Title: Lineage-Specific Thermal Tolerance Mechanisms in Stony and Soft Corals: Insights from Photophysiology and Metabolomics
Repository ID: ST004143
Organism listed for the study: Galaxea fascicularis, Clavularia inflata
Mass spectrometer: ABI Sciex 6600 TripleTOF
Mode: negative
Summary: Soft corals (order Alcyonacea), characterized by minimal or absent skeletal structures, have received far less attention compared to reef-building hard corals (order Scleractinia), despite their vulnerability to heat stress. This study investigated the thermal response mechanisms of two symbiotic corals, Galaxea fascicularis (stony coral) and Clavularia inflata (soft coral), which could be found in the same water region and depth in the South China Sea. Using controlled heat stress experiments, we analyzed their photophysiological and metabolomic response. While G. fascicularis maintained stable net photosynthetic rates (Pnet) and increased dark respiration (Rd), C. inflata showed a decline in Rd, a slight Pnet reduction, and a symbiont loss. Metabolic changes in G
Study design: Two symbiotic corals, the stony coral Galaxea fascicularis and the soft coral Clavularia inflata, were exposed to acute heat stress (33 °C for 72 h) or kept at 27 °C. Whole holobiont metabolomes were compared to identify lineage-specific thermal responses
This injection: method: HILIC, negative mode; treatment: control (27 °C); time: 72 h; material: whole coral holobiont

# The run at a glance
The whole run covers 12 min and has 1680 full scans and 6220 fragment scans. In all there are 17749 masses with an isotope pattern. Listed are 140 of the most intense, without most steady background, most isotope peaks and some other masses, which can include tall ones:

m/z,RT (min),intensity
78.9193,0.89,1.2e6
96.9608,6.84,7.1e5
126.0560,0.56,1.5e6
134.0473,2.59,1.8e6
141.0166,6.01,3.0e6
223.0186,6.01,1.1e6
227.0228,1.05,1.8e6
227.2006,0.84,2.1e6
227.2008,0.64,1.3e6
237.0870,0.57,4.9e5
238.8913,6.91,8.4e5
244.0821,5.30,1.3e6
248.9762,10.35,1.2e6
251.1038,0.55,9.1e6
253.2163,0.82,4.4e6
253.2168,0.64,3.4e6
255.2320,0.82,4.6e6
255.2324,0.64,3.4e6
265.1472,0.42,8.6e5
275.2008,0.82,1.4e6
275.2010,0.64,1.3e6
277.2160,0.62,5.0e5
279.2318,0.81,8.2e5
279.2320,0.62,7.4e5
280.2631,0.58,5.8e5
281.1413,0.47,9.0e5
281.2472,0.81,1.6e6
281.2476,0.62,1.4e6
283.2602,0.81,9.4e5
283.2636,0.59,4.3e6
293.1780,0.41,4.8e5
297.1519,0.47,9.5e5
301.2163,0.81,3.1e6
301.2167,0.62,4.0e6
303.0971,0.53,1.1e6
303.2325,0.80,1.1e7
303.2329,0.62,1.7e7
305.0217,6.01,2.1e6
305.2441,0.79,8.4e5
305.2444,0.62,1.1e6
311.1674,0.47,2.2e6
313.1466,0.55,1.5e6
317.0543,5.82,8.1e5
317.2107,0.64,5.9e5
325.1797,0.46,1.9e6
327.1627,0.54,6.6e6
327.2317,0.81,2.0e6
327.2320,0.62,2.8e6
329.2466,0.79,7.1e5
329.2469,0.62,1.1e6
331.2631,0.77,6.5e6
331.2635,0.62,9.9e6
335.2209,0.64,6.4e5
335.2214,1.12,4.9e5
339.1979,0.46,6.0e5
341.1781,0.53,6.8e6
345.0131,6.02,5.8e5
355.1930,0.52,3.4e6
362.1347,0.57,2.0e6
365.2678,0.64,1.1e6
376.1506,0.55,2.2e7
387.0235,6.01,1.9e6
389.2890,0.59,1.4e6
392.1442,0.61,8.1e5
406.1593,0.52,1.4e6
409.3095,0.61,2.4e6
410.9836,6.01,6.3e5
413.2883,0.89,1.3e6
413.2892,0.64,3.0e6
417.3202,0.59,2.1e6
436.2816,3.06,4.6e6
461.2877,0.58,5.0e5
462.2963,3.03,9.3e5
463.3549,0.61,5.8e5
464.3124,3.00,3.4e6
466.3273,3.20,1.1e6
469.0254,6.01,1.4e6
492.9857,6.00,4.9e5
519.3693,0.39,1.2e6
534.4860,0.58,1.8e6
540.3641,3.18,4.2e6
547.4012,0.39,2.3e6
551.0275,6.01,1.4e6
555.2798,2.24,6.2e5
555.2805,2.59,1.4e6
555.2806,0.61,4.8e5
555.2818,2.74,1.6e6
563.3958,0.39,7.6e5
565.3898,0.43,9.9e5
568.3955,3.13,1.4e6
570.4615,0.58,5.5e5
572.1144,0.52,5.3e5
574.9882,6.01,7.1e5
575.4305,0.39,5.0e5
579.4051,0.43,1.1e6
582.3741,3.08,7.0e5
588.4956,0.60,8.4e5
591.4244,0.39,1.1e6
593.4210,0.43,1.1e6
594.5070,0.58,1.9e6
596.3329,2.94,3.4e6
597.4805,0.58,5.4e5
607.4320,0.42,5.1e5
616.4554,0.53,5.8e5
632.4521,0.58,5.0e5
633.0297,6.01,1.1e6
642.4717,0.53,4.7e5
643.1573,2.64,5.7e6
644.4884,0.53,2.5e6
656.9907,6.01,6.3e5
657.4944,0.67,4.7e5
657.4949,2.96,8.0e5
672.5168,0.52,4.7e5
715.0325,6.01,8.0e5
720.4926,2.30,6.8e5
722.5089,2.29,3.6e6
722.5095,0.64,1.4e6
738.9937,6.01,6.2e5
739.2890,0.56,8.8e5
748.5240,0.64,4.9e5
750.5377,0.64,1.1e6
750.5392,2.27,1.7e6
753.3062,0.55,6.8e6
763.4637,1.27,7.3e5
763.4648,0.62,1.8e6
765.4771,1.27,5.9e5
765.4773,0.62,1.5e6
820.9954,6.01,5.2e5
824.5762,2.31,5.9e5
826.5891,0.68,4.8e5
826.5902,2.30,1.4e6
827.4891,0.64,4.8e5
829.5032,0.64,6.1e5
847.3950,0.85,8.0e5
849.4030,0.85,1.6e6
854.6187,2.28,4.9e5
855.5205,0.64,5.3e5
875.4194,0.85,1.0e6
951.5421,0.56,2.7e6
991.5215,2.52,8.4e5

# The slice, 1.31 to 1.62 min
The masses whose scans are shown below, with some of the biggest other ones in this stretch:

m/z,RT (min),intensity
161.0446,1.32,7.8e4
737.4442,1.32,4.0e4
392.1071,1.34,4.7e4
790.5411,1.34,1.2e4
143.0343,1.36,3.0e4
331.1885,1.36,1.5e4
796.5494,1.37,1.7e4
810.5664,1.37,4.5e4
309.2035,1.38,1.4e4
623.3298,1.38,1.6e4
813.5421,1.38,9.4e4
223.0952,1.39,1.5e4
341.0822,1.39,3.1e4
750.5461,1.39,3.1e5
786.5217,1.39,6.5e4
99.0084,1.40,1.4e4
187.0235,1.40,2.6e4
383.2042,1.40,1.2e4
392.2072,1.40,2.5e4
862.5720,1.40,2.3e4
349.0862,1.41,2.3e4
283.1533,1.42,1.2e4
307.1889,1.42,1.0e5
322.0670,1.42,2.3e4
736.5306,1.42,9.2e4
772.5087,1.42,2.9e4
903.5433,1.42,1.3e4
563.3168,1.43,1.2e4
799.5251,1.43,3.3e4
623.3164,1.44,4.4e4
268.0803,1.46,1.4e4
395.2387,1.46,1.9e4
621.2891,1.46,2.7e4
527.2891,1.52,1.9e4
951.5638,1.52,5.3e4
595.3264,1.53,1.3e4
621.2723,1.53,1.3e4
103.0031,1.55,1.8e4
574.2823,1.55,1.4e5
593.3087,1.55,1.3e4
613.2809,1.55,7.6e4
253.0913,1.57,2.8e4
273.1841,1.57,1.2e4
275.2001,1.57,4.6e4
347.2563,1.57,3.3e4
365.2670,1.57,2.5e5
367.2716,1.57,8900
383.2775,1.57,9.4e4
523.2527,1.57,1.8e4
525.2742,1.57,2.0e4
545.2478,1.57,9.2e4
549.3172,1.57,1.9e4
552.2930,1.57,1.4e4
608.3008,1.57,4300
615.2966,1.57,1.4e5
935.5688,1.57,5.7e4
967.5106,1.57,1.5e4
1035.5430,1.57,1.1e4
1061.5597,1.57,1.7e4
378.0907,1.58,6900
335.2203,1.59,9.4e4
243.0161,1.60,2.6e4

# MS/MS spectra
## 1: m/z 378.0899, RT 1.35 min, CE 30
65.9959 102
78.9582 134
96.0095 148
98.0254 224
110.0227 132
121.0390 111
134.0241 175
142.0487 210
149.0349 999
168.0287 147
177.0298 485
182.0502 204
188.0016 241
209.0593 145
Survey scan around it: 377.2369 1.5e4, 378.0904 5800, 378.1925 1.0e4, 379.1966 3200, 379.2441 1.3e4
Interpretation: By mass alone: 98.0254 C4H4NO2-, 96.0095 C4H2NO2-. The spectrum may be mixed.

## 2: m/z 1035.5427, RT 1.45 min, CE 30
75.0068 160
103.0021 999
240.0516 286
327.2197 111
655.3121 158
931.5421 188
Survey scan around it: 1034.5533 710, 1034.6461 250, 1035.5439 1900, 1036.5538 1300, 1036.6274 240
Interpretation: By mass alone: 103.0021 C3H3O4-, 75.0068 C2H3O3-.

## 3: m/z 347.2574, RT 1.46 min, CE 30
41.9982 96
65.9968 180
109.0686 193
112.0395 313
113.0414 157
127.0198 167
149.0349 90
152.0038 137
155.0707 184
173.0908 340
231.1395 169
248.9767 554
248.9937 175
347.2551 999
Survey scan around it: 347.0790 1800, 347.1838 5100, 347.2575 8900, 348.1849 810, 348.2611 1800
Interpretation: Best ion formula, uncertain: C22H35O3-. This scan alone may not settle the call. Much of the strong signal is not assigned to this ion.

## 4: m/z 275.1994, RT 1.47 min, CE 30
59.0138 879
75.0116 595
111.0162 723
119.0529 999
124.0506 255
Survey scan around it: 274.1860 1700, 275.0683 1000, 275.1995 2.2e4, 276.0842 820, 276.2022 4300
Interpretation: Best ion formula, uncertain: C18H27O2-. This scan alone may not settle the call. Much of the strong signal is not assigned to this ion.

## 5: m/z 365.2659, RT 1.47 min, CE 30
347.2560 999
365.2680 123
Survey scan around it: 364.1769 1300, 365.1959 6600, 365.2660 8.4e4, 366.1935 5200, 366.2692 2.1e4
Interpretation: Best ion formula, uncertain: C22H37O4-. This ion alone may not settle the call. Confidence 0.80.
Annotated peaks:
  347.2560: C22H35O3- loss of H2O
  365.2680: precursor

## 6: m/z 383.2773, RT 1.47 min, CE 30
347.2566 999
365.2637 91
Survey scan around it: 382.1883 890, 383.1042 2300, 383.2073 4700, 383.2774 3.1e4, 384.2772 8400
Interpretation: C22H39O5-; most likely C22H40O5 as [M-H]-. No structure assigned. Confidence 0.86.
Annotated peaks:
  347.2566: C22H35O3- loss of 2 H2O
Structure candidates for C22H40O5 [M-H]-, most likely first:
  CCCCC(C)CC(O)CCC1C(O)CC(=O)C1CCCCCCC(=O)O (in silico), p=0.07
  CCCCC(C)(O)CC=CC1C(O)CC(=O)C1CCCCCCC(O)CO, p=0.03
  CCCCC(C)(C)C(O)CCC1C(O)CC(=O)C1CCCCCCC(=O)O (in silico), p=0.03
  other, p=0.87

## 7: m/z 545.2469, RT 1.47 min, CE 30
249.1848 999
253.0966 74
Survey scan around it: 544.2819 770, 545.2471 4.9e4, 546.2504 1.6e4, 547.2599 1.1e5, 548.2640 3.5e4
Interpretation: Tentatively the lipid MGMG 18:5 (C27H42O9, [M+Cl]-). This ion alone may not settle the call. Confidence 0.69.
Annotated peaks:
  249.1848: C16H25O2-
  253.0966: C14H18ClO2-

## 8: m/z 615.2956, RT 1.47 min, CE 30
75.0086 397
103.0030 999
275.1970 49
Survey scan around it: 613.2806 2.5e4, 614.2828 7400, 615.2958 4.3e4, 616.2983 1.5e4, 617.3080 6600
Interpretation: By mass alone: 103.0030 C3H3O4-, 75.0086 C2H3O3-.

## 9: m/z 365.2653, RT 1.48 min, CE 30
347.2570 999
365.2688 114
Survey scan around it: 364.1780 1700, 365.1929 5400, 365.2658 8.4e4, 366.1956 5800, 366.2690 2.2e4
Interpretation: Appears at about the same time as scan 6, and the two masses fit one molecule, C22H40O5, as [M-H]- there and [M-H-H2O]- here. The ion is then C22H37O4-.
Annotated peaks:
  347.2570: C22H35O3- loss of H2O
  365.2688: precursor

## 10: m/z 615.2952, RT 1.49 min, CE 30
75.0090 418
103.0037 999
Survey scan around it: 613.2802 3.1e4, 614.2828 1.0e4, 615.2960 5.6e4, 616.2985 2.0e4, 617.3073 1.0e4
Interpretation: By mass alone: 103.0037 C3H3O4-, 75.0090 C2H3O3-.

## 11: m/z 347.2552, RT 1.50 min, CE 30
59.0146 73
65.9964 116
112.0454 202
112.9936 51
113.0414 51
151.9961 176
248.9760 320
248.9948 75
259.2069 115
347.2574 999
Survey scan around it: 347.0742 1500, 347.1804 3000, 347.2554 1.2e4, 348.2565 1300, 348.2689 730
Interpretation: Elutes with scan 6, which has this ion among its fragments, so it may be a piece broken off in the ion source. Without that clue: Best ion formula, uncertain: C22H35O3-. This ion alone may not settle the call.

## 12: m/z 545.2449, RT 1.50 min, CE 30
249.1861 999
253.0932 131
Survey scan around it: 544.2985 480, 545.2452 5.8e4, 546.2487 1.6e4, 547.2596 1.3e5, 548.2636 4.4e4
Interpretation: Tentatively the lipid MGMG 18:5 (C27H42O9, [M+Cl]-). This ion alone may not settle the call. Confidence 0.51.
Annotated peaks:
  249.1861: C16H25O2-
  253.0932: C9H17O8-

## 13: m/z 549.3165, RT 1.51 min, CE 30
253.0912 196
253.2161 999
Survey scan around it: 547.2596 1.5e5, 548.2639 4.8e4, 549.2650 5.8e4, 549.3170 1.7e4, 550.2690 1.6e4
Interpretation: Tentative formulas, best first: C29H45N2O8- 0.11. The spectrum may be mixed.

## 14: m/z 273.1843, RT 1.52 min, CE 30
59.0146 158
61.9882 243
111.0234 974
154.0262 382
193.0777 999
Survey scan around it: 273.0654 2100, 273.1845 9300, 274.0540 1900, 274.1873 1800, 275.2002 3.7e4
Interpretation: Best ion formula, uncertain: C18H25O2-. Much of the strong signal is not assigned to this ion.

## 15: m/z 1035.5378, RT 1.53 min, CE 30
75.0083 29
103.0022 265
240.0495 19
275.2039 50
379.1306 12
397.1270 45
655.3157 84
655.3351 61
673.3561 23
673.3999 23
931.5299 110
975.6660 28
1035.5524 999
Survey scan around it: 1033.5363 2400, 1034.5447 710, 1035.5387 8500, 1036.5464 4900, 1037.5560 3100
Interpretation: By mass alone: 103.0022 C3H3O4-, 75.0083 C2H3O3-.

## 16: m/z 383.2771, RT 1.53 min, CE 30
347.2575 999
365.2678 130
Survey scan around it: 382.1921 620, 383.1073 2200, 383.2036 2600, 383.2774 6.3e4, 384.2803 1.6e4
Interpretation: C22H39O5-; most likely C22H40O5 as [M-H]-. No structure assigned. Confidence 0.86.
Annotated peaks:
  347.2575: C22H35O3- loss of 2 H2O
  365.2678: C22H37O4- loss of H2O
Structure candidates for C22H40O5 [M-H]-, most likely first:
  CCCCC(C)CC(O)CCC1C(O)CC(=O)C1CCCCCCC(=O)O (in silico), p=0.07
  CCCCC(C)(O)CC=CC1C(O)CC(=O)C1CCCCCCC(O)CO, p=0.03
  CCCCC(C)(C)C(O)CCC1C(O)CC(=O)C1CCCCCCC(=O)O (in silico), p=0.03
  other, p=0.87

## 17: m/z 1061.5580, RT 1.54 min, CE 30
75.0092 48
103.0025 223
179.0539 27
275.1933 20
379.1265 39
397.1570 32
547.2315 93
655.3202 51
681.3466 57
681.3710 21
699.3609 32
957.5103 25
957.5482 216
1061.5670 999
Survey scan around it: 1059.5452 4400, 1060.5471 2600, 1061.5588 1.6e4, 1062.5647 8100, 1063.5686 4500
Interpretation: By mass alone: 103.0025 C3H3O4-, 75.0092 C2H3O3-.

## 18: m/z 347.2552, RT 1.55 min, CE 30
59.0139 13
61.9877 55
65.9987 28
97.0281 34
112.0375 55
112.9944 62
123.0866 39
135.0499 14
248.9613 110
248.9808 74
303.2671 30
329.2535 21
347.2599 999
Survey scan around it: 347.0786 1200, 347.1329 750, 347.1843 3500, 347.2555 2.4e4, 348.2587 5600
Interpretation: Appears at about the same time as scan 6, whose fragments include this mass, so it may be a piece broken off in the ion source. From this scan alone: Best ion formula, uncertain: C22H35O3-. This ion alone may not settle the call.

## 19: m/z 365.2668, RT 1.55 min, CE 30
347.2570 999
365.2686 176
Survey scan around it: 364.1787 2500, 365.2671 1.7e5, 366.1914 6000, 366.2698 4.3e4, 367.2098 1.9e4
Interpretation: Comes out with scan 6, and together they fit one molecule, C22H40O5, as [M-H]- there and [M-H-H2O]- here. So this ion is probably C22H37O4-.
Annotated peaks:
  347.2570: C22H35O3- loss of H2O
  365.2686: precursor

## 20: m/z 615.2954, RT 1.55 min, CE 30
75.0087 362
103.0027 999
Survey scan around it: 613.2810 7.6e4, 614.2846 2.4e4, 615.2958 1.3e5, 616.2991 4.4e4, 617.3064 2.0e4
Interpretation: Tentative formulas, best first: C34H47O8S- 0.09. By mass alone: 103.0027 C3H3O4-, 75.0087 C2H3O3-.

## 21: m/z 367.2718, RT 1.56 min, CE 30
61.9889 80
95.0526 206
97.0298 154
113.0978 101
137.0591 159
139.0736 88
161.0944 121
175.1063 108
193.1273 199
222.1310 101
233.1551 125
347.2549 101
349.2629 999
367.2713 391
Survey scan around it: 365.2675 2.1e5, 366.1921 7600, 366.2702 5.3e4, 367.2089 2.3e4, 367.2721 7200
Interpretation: Best ion formula, uncertain: C22H37O4-. What was isolated is the M+2 isotope of that ion. The spectrum may be mixed.

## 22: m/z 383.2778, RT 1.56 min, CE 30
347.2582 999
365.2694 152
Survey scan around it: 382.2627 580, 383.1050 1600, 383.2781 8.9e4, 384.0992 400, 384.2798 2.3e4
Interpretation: C22H39O5-; most likely C22H40O5 as [M-H]-. No structure assigned. Confidence 0.86. Class: Fatty Acyls.
Annotated peaks:
  347.2582: C22H35O3- loss of 2 H2O
  365.2694: C22H37O4- loss of H2O
Structure candidates for C22H40O5 [M-H]-, most likely first:
  CCCCC(C)CC(O)CCC1C(O)CC(=O)C1CCCCCCC(=O)O (in silico), p=0.07
  CCCCC(C)(O)CC=CC1C(O)CC(=O)C1CCCCCCC(O)CO, p=0.03
  CCCCC(C)(C)C(O)CCC1C(O)CC(=O)C1CCCCCCC(=O)O (in silico), p=0.03
  other, p=0.87

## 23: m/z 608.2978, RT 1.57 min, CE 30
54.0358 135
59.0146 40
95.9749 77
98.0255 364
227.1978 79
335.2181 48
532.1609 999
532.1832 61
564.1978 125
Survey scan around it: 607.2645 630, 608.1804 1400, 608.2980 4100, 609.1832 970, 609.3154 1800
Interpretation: By mass alone: 98.0255 C4H4NO2-, 54.0358 C3H4N-.

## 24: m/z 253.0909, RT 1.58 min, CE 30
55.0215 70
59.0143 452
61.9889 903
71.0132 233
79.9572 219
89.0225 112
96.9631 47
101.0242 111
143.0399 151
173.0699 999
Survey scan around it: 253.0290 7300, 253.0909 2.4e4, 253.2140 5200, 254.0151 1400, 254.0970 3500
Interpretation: Elutes with scan 12, which has this ion among its fragments, so it may be a piece broken off in the ion source. Without that clue: Best ion formula, uncertain: C9H17O8-. The call may need more than this one scan. Much of the strong signal is not assigned to this ion.

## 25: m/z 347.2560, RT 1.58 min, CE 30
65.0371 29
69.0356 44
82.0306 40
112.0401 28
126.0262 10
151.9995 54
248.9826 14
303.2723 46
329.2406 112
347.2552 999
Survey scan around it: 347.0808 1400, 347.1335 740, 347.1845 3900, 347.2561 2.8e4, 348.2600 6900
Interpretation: Comes out with scan 6, whose fragments include this mass, so it may be a piece broken off in the ion source. Without that clue: Best ion formula, uncertain: C22H35O3-. This ion alone may not settle the call.

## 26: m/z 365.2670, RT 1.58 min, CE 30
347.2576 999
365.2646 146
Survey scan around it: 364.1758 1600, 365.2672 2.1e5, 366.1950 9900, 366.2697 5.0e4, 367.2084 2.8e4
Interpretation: Appears at about the same time as scan 6, and together they fit one molecule, C22H40O5, as [M-H]- there and [M-H-H2O]- here. So this ion is probably C22H37O4-.
Annotated peaks:
  347.2576: C22H35O3- loss of H2O
  365.2646: precursor

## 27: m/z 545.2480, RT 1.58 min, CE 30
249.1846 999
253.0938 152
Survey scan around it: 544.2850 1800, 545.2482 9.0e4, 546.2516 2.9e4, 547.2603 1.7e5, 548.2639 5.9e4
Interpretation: Likely the lipid MGMG 18:5 (C27H42O9, [M+Cl]-). This ion alone may not settle the call. Confidence 0.70.
Annotated peaks:
  249.1846: C16H25O2-
  253.0938: C9H17O8-

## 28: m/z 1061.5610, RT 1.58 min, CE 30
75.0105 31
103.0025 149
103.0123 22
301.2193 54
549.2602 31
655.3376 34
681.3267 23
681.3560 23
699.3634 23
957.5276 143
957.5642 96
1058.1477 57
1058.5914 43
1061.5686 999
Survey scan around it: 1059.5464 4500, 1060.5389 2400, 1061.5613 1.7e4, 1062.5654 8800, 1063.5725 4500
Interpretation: By mass alone: 103.0025 C3H3O4-, 75.0105 C2H3O3-.

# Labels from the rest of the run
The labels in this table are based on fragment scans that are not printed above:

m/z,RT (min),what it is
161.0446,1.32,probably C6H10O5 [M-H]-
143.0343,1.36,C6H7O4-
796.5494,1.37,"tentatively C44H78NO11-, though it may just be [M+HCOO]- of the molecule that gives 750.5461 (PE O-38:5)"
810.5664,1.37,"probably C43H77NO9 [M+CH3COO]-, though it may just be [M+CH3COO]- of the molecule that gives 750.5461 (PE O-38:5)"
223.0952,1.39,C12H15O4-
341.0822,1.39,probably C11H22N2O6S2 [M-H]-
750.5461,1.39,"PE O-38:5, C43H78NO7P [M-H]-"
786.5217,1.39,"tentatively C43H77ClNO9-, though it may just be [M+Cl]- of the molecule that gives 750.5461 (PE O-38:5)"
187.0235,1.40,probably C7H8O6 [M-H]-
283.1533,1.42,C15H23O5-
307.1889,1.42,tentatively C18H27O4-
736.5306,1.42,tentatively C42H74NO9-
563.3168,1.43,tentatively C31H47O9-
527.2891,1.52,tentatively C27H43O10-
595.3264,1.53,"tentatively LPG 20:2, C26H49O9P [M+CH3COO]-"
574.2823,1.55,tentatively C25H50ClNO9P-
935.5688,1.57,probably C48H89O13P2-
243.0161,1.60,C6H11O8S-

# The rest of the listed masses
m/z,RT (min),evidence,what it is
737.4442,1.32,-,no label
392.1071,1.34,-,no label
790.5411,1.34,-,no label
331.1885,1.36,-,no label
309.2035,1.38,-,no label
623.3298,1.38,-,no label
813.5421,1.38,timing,probably [M+NO3]- of the molecule that gives 750.5461 (PE O-38:5)
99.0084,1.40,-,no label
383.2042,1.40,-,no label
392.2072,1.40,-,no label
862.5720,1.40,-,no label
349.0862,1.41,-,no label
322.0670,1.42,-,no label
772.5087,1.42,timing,probably [M+Cl]- of the molecule that gives 736.5306 (tentatively C42H75NO9)
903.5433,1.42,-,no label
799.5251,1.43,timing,probably [M+NO3]- of the molecule that gives 736.5306 (tentatively C42H75NO9)
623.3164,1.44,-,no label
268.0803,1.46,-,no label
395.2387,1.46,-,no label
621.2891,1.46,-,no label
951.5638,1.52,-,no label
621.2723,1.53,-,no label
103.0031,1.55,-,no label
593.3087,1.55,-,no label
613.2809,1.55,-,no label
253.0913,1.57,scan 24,tentatively C9H17O8- (the spectrum may be mixed)
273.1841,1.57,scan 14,tentatively C18H25O2- (the spectrum may be mixed)
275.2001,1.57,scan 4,tentatively C18H27O2- (the spectrum may be mixed)
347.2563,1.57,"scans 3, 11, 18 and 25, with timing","C22H35O3-, probably an in-source fragment of the molecule that gives 383.2775 (C22H40O5)"
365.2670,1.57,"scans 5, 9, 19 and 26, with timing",probably [M-H-H2O]- of the molecule that gives 383.2775 (C22H40O5)
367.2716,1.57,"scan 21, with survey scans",probably an isotope peak of 365.2670
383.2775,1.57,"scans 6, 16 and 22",probably C22H40O5 [M-H]-
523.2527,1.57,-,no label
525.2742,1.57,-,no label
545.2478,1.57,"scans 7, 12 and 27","likely MGMG 18:5, C27H42O9 [M+Cl]-"
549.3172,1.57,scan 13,no label
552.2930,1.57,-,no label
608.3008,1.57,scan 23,no label
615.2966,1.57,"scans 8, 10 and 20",no label
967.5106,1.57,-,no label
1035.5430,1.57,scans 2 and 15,no label
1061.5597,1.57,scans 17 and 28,no label
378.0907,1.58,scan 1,no label
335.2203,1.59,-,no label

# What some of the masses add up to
- At 1.39 min, 2 masses probably come from one molecule, PE O-38:5 (C43H78NO7P): 750.5461 [M-H]- and 813.5421 [M+NO3]-.
- At 1.42 min, 3 masses probably come from one molecule, C42H75NO9: 736.5306 [M-H]-, 772.5087 [M+Cl]- and 799.5251 [M+NO3]-.
- At 1.57 min, 3 masses probably come from one molecule, C22H40O5: 383.2775 [M-H]-, 365.2670 [M-H-H2O]- and 347.2563 fragment.